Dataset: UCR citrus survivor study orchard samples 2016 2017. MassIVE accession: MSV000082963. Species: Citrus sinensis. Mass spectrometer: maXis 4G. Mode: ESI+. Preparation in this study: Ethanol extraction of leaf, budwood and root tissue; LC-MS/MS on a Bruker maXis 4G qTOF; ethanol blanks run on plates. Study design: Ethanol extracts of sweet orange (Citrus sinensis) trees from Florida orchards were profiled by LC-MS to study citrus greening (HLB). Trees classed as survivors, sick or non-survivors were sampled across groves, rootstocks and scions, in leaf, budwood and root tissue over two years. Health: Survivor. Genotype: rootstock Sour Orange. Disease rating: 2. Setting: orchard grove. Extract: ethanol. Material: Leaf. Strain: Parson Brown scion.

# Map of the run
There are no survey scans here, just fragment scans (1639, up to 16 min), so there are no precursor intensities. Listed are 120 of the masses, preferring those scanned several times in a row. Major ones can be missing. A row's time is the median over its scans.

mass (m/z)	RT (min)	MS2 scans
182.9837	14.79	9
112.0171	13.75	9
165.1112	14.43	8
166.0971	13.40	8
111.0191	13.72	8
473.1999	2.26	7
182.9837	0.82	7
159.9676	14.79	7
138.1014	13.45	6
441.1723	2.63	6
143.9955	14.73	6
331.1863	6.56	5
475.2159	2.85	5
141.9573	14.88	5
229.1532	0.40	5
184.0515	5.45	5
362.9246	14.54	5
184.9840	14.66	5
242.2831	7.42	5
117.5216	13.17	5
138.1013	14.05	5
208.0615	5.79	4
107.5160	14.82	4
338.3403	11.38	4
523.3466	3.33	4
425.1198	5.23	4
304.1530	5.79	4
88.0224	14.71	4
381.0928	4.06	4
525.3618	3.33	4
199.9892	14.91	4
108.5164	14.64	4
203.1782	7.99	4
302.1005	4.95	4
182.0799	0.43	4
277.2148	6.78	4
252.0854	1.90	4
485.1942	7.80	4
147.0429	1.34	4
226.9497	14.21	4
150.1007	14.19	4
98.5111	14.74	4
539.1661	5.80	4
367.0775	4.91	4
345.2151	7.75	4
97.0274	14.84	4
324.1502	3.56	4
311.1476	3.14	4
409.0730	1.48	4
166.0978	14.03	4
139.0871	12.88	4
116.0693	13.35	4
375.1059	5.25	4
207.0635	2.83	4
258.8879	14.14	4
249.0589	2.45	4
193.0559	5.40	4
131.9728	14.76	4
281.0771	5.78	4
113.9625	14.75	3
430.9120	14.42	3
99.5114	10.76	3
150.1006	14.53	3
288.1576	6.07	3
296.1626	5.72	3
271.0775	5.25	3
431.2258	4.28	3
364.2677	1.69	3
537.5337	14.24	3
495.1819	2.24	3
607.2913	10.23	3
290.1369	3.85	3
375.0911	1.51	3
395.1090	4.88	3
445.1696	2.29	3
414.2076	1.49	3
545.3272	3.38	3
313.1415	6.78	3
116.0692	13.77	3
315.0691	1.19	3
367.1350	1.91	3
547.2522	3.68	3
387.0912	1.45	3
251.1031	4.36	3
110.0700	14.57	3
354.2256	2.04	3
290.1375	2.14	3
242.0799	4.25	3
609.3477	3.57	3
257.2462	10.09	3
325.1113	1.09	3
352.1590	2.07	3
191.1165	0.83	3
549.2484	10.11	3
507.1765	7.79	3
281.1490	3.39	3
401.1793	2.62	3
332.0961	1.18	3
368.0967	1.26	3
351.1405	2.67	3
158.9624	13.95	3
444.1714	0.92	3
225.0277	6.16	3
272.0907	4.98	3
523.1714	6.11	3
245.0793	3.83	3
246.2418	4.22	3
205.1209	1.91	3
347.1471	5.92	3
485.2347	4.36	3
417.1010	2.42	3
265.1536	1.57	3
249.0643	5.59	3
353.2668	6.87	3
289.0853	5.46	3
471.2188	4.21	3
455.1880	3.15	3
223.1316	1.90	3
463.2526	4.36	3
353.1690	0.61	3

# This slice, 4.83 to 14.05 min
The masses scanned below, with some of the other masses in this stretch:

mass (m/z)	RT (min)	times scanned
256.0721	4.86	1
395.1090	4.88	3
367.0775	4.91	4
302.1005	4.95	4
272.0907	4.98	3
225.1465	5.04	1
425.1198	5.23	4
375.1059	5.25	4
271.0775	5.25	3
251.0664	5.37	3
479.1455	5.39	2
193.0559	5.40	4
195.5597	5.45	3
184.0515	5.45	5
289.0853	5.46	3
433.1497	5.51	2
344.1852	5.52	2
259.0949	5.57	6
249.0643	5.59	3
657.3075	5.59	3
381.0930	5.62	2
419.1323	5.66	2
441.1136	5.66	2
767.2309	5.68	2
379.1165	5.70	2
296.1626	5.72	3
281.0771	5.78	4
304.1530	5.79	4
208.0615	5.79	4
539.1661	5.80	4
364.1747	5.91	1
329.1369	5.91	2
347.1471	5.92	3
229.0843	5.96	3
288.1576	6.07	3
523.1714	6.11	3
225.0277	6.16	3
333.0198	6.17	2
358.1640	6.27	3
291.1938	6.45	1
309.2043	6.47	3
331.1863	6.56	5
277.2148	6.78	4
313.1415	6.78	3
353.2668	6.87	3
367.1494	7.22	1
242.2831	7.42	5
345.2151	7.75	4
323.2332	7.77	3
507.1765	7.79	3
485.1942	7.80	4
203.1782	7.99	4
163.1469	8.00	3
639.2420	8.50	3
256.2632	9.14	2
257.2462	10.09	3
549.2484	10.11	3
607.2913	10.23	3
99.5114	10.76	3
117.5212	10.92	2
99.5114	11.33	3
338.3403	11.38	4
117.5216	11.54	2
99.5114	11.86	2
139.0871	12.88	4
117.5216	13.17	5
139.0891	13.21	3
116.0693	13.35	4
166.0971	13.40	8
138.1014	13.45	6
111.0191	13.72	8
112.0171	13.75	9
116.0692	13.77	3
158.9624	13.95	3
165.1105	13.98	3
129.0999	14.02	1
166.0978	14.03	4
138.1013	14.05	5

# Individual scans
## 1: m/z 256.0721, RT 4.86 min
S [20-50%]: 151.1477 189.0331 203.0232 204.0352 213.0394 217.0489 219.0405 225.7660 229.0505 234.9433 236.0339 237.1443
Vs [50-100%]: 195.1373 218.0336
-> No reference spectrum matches. Formula: undetermined.

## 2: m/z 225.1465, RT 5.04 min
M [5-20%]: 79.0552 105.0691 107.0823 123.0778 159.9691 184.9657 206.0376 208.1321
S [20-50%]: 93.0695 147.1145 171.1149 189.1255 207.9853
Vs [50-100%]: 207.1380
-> Best ion formula, uncertain: C13H21O3+. This ion alone may not settle the call. Confidence 0.70.
Peaks: 79.0552 = C6H7+; 93.0695 = C7H9+; 105.0691 = C8H9+; 189.1255 = C13H17O+ (2 H2O lost); 207.1380 = C13H19O2+ (H2O lost)

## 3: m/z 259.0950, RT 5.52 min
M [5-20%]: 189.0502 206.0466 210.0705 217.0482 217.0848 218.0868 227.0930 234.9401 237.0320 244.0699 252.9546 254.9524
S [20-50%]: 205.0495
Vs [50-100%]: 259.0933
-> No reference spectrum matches. Formula: undetermined. Neutral losses: C2H2O to 217.0848, C3H6 to 217.0482.

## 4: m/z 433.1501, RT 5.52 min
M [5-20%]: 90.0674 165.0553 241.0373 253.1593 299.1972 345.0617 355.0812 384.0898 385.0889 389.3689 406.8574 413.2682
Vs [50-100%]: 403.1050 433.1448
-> Best ion formula, uncertain: C22H25O9+.

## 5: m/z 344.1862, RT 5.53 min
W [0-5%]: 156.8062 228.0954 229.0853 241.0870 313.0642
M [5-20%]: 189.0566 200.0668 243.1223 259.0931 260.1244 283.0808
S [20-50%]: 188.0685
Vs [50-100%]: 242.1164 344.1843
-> Best ion formula, uncertain: C20H26NO4+. This scan alone may not settle the call. Confidence 0.80.
Peaks: 242.1164 = C15H16NO2+; 344.1843 = C20H26NO4+ (precursor)

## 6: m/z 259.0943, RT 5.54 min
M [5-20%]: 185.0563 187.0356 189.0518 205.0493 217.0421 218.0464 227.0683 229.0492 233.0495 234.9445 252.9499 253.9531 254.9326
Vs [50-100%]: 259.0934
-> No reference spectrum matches. Formula: undetermined. Neutral losses: CH4O to 227.0683.

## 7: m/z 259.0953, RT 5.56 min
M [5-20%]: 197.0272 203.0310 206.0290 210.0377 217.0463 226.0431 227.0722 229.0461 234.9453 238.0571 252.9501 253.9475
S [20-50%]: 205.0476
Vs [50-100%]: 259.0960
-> Best ion formula, uncertain: C15H15O4+.

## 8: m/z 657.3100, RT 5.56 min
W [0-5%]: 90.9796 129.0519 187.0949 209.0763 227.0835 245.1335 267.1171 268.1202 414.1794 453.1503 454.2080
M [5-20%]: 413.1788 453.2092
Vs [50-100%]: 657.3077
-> Best ion formula, uncertain: C30H50NaO14+. Confidence 0.51.
Peaks: 90.9796 = C3NaO2+; 129.0519 = C4H10NaO3+; 209.0763 = C9H14NaO4+; 267.1171 = C21H15+; 657.3077 = C30H50NaO14+ (precursor)

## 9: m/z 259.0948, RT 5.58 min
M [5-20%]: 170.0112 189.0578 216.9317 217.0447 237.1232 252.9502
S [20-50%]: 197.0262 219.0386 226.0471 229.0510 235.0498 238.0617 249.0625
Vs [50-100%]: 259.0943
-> The ion is C15H15O4+. This scan alone may not settle the call. Much of the strong signal is not assigned to this ion.

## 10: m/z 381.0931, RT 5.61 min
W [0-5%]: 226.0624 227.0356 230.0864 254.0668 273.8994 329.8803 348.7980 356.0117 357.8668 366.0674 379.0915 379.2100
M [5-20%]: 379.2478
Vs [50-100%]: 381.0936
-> The ion is C19H18NaO7+. This ion alone may not settle the call.

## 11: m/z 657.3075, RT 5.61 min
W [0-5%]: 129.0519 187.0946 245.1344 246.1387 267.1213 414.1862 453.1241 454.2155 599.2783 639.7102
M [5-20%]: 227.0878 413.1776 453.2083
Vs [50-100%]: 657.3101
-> Best ion formula, uncertain: C30H50NaO14+. Confidence 0.51.
Peaks: 129.0519 = C4H10NaO3+; 227.0878 = C9H16NaO5+; 245.1344 = C10H22NaO5+; 657.3101 = C30H50NaO14+ (precursor)

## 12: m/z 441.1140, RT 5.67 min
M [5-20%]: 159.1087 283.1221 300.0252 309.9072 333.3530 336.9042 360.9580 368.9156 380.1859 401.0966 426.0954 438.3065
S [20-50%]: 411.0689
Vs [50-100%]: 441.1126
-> The ion is C21H22NaO9+. This scan alone may not settle the call.

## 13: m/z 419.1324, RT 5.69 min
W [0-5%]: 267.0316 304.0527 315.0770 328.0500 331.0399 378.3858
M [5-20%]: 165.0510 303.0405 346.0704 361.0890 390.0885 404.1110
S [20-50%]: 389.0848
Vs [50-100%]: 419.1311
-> C21H23O9+; most likely C21H22O9 as [M+H]+. No structure assigned. Confidence 0.83. Class: Flavonoids.
Peaks: 361.0890 = C18H17O8+ (C3H6O lost); 389.0848 = C19H17O9+ (C2H6 lost); 419.1311 = C21H23O9+ (precursor)

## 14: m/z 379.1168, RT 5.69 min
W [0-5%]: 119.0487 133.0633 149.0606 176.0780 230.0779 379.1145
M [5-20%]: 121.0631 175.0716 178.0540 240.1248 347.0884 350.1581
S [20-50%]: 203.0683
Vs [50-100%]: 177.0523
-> Best ion formula, uncertain: C22H19O6+. Much of the strong signal is not assigned to this ion.

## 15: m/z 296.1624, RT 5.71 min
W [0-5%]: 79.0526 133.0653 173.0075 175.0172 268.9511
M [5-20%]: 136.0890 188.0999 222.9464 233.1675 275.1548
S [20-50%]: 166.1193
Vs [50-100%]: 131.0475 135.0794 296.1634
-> The ion is C19H22NO2+. This scan alone may not settle the call.

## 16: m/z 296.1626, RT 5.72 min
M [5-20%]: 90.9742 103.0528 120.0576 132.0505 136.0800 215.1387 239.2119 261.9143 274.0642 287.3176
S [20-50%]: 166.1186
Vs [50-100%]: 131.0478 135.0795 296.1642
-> The ion is C19H22NO2+. This scan alone may not settle the call. Confidence 0.96.
Peaks: 103.0528 = C8H7+; 131.0478 = C9H7O+; 135.0795 = C9H11O+; 296.1642 = C19H22NO2+ (precursor)

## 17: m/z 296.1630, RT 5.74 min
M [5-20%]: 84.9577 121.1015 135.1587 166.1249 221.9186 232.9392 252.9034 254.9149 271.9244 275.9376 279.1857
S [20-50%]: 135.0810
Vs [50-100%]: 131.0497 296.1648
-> The ion is C19H22NO2+. This scan alone may not settle the call.

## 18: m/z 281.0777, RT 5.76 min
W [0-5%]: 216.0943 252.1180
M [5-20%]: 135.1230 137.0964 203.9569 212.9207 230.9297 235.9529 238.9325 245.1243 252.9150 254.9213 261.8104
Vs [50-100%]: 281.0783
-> Best ion formula, uncertain: C15H14NaO4+. This scan alone may not settle the call.

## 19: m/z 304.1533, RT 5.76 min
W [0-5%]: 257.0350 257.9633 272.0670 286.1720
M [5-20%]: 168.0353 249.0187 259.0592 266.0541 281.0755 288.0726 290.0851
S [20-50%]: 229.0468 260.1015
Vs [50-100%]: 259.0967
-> The ion is C17H22NO4+. Confidence 0.97. Class: Quinolines and derivatives. This scan alone may not settle the call.
Peaks: 259.0967 = C15H15O4+ (C2H7N lost)

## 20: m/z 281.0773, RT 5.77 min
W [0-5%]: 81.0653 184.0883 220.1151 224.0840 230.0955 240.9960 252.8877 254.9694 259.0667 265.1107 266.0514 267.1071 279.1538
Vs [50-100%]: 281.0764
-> Best ion formula, uncertain: C15H14NaO4+. This scan alone may not settle the call.

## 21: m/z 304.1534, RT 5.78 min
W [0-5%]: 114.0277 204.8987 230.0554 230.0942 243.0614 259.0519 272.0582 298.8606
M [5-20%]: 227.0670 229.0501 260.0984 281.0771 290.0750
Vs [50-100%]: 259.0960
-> Best ion formula, uncertain: C17H22NO4+. Confidence 0.73.
Peaks: 259.0960 = C15H15O4+ (C2H7N lost)

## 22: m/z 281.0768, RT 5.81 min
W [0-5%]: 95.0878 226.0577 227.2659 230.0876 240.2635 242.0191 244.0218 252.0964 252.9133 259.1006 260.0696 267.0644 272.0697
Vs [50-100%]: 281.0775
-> Best ion formula, uncertain: C15H14NaO4+. This scan alone may not settle the call.

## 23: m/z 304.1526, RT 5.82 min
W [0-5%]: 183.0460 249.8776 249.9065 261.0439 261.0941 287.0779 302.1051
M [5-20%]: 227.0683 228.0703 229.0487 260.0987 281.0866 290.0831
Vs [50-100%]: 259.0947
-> Best ion formula, uncertain: C17H22NO4+. Confidence 0.73.
Peaks: 227.0683 = C14H11O3+; 259.0947 = C15H15O4+ (C2H7N lost)

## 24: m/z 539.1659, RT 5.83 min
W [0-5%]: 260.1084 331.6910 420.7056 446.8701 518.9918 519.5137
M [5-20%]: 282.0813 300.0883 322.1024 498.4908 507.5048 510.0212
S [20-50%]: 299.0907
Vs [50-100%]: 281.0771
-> Best ion formula, uncertain: C30H28NaO8+. This scan alone may not settle the call. Confidence 0.83.
Peaks: 281.0771 = C15H14NaO4+

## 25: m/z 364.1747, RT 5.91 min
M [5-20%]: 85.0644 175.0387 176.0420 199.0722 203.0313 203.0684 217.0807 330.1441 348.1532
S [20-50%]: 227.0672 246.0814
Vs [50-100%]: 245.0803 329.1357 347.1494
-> [M+NH4]+ of C19H22O6; a weak lead is CC(C)CC(=O)OC1C(O)c2c(ccc3ccc(=O)oc23)OC1(C)C or something close to it. Confidence 0.51. Class: Coumarins and derivatives.
Ranked candidates for C19H22O6 [M+NH4]+: CC(C)CC(=O)OC1C(O)c2c(ccc3ccc(=O)oc23)OC1(C)C, p=34%; CC(C)CC(=O)OC1c2c(ccc3ccc(=O)oc23)OC(C)(C)C1O, p=8%; CCC(C)C(=O)OC1C(O)c2c(ccc3ccc(=O)oc23)OC1(C)C, p=6%; CCC(C)C(=O)OC1c2c(ccc3ccc(=O)oc23)OC(C)(C)C1O, p=3%; not listed, p=49%
Peaks: 85.0644 = C5H9O+; 175.0387 = C10H7O3+; 203.0684 = C12H11O3+; 245.0803 = C14H13O4+; 329.1357 = C19H21O5+ (H2O + NH3 lost); 347.1494 = C19H23O6+ (NH3 lost)

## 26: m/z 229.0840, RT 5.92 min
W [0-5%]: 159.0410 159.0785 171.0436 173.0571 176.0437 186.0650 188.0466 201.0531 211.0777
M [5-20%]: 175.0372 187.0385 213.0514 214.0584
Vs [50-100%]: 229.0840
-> The ion is C14H13O3+. This scan alone may not settle the call.

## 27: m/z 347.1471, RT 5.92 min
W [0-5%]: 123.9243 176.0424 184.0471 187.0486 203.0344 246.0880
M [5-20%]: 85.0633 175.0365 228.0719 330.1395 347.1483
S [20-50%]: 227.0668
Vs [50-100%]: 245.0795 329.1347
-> Comes out with scan 25, and together they fit one molecule, C19H22O6, as [M+NH4]+ there and [M+H]+ here. From this scan alone: Best ion formula, uncertain: C17H24NaO6+. This scan alone may not settle the call. Confidence 0.79.
Peaks: 85.0633 = C5H9O+; 175.0365 = C8H8NaO3+; 227.0668 = C12H12NaO3+; 329.1347 = C17H22NaO5+ (H2O lost); 347.1483 = C17H24NaO6+ (precursor)

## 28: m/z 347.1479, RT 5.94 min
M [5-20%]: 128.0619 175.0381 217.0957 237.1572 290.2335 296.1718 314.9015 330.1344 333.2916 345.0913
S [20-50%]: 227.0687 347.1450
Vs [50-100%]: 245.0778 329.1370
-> Appears at about the same time as scan 25, and together they fit one molecule, C19H22O6, as [M+NH4]+ there and [M+H]+ here. So this ion is probably C19H23O6+.
Ranked candidates for C19H22O6 [M+H]+: CC(C)CC(=O)OC1C(O)c2c(ccc3ccc(=O)oc23)OC1(C)C, p=21%; not listed, p=79%
Peaks: 175.0381 = C10H7O3+; 227.0687 = C14H11O3+; 329.1370 = C19H21O5+ (H2O lost); 347.1450 = C19H23O6+ (precursor)

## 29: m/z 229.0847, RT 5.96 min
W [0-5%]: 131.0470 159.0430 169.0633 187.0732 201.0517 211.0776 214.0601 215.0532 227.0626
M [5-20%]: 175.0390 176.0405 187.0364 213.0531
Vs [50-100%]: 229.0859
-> The ion is C14H13O3+. This scan alone may not settle the call.

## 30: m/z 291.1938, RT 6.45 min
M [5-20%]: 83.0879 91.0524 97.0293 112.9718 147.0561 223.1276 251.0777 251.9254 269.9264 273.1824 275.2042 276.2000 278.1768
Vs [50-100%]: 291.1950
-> The ion is C18H27O3+. This scan alone may not settle the call.

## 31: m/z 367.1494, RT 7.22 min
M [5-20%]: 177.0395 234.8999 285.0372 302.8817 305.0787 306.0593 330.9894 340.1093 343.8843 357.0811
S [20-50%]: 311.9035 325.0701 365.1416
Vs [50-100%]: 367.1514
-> Best ion formula, uncertain: C20H24NaO5+. This scan alone may not settle the call. Much of the strong signal is not assigned to this ion.

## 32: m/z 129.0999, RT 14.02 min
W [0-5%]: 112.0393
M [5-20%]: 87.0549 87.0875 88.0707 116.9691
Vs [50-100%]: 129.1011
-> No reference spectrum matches. Formula: undetermined. Low-mass fragments fit 87.0549 C3H7N2O+.

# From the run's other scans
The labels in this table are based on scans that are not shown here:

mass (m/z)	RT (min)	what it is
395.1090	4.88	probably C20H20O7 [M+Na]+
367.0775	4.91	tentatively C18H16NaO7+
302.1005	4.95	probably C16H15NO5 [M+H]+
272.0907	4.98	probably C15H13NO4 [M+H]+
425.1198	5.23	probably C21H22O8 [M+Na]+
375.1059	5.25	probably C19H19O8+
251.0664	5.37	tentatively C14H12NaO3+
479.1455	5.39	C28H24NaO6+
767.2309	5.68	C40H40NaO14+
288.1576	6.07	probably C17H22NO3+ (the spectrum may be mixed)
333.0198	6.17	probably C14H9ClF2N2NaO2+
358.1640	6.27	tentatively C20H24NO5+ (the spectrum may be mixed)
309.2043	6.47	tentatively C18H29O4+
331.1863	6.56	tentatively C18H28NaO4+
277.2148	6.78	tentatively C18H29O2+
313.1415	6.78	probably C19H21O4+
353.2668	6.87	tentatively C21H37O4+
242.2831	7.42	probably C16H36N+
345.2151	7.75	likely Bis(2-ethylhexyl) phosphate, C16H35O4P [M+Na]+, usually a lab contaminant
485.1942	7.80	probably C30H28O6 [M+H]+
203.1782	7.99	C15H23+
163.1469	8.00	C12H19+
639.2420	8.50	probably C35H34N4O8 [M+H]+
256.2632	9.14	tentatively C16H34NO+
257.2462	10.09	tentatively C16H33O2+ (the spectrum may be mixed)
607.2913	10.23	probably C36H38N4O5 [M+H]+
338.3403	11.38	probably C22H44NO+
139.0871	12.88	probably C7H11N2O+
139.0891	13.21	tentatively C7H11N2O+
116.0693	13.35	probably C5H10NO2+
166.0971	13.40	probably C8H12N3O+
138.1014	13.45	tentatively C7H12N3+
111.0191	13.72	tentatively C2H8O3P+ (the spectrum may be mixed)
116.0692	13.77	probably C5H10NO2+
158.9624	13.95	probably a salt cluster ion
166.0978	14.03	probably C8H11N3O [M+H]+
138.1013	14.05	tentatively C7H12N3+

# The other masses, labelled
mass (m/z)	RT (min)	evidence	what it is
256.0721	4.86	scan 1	not assigned
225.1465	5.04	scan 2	tentatively C13H21O3+
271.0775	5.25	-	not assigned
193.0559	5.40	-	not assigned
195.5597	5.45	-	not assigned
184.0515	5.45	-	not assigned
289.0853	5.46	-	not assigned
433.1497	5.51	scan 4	tentatively C22H25O9+
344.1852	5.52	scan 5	tentatively C20H26NO4+
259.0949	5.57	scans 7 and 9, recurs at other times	tentatively C15H15O4+ (perhaps background, or a peak's tail)
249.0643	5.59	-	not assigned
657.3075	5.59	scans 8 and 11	tentatively C30H50NaO14+
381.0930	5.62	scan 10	probably C19H18NaO7+
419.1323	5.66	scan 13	probably C21H22O9 [M+H]+
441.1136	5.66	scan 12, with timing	probably [M+Na]+ of the molecule that gives 419.1323 (C21H22O9)
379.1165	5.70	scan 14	tentatively C22H19O6+ (the spectrum may be mixed)
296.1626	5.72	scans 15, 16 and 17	probably C19H22NO2+
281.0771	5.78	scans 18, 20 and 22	tentatively C15H14NaO4+
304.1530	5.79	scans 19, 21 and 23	probably C17H22NO4+
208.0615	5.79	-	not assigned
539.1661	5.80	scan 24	tentatively C30H28NaO8+
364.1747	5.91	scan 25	tentatively CC(C)CC(=O)OC1C(O)c2c(ccc3ccc(=O)oc23)OC1(C)C or an isomer, C19H22O6 [M+NH4]+
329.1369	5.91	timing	probably [M+H-H2O]+ of the molecule that gives 364.1747 (C19H22O6)
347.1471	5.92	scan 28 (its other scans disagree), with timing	probably [M+H]+ of the molecule that gives 364.1747 (C19H22O6)
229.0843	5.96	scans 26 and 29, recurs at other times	probably C14H13O3+ (perhaps background, or a peak's tail)
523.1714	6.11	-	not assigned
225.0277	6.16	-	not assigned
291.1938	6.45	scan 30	probably C18H27O3+
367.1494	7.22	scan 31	tentatively C20H24NaO5+ (the spectrum may be mixed)
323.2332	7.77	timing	probably [M+H]+ of the molecule that gives 345.2151 (likely Bis(2-ethylhexyl) phosphate), usually a lab contaminant
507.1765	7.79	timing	probably [M+Na]+ of the molecule that gives 485.1942 (C30H28O6)
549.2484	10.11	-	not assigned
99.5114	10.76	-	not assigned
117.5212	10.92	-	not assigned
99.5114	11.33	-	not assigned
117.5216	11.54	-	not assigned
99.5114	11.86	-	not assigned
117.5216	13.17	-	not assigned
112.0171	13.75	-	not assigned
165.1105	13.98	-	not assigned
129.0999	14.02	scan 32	not assigned

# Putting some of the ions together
- At 5.66 min, 2 masses probably come from one molecule, C21H22O9: 419.1323 [M+H]+ and 441.1136 [M+Na]+.
- At 5.91 min, 3 masses probably come from one molecule, tentatively CC(C)CC(=O)OC1C(O)c2c(ccc3ccc(=O)oc23)OC1(C)C or an isomer (C19H22O6): 364.1747 [M+NH4]+, 347.1471 [M+H]+ and 329.1369 [M+H-H2O]+.
- At 7.75 min, 2 masses probably come from one molecule, likely Bis(2-ethylhexyl) phosphate (C16H35O4P), usually a lab contaminant: 345.2151 [M+Na]+ and 323.2332 [M+H]+.
- At 7.80 min, 2 masses probably come from one molecule, C30H28O6: 485.1942 [M+H]+ and 507.1765 [M+Na]+.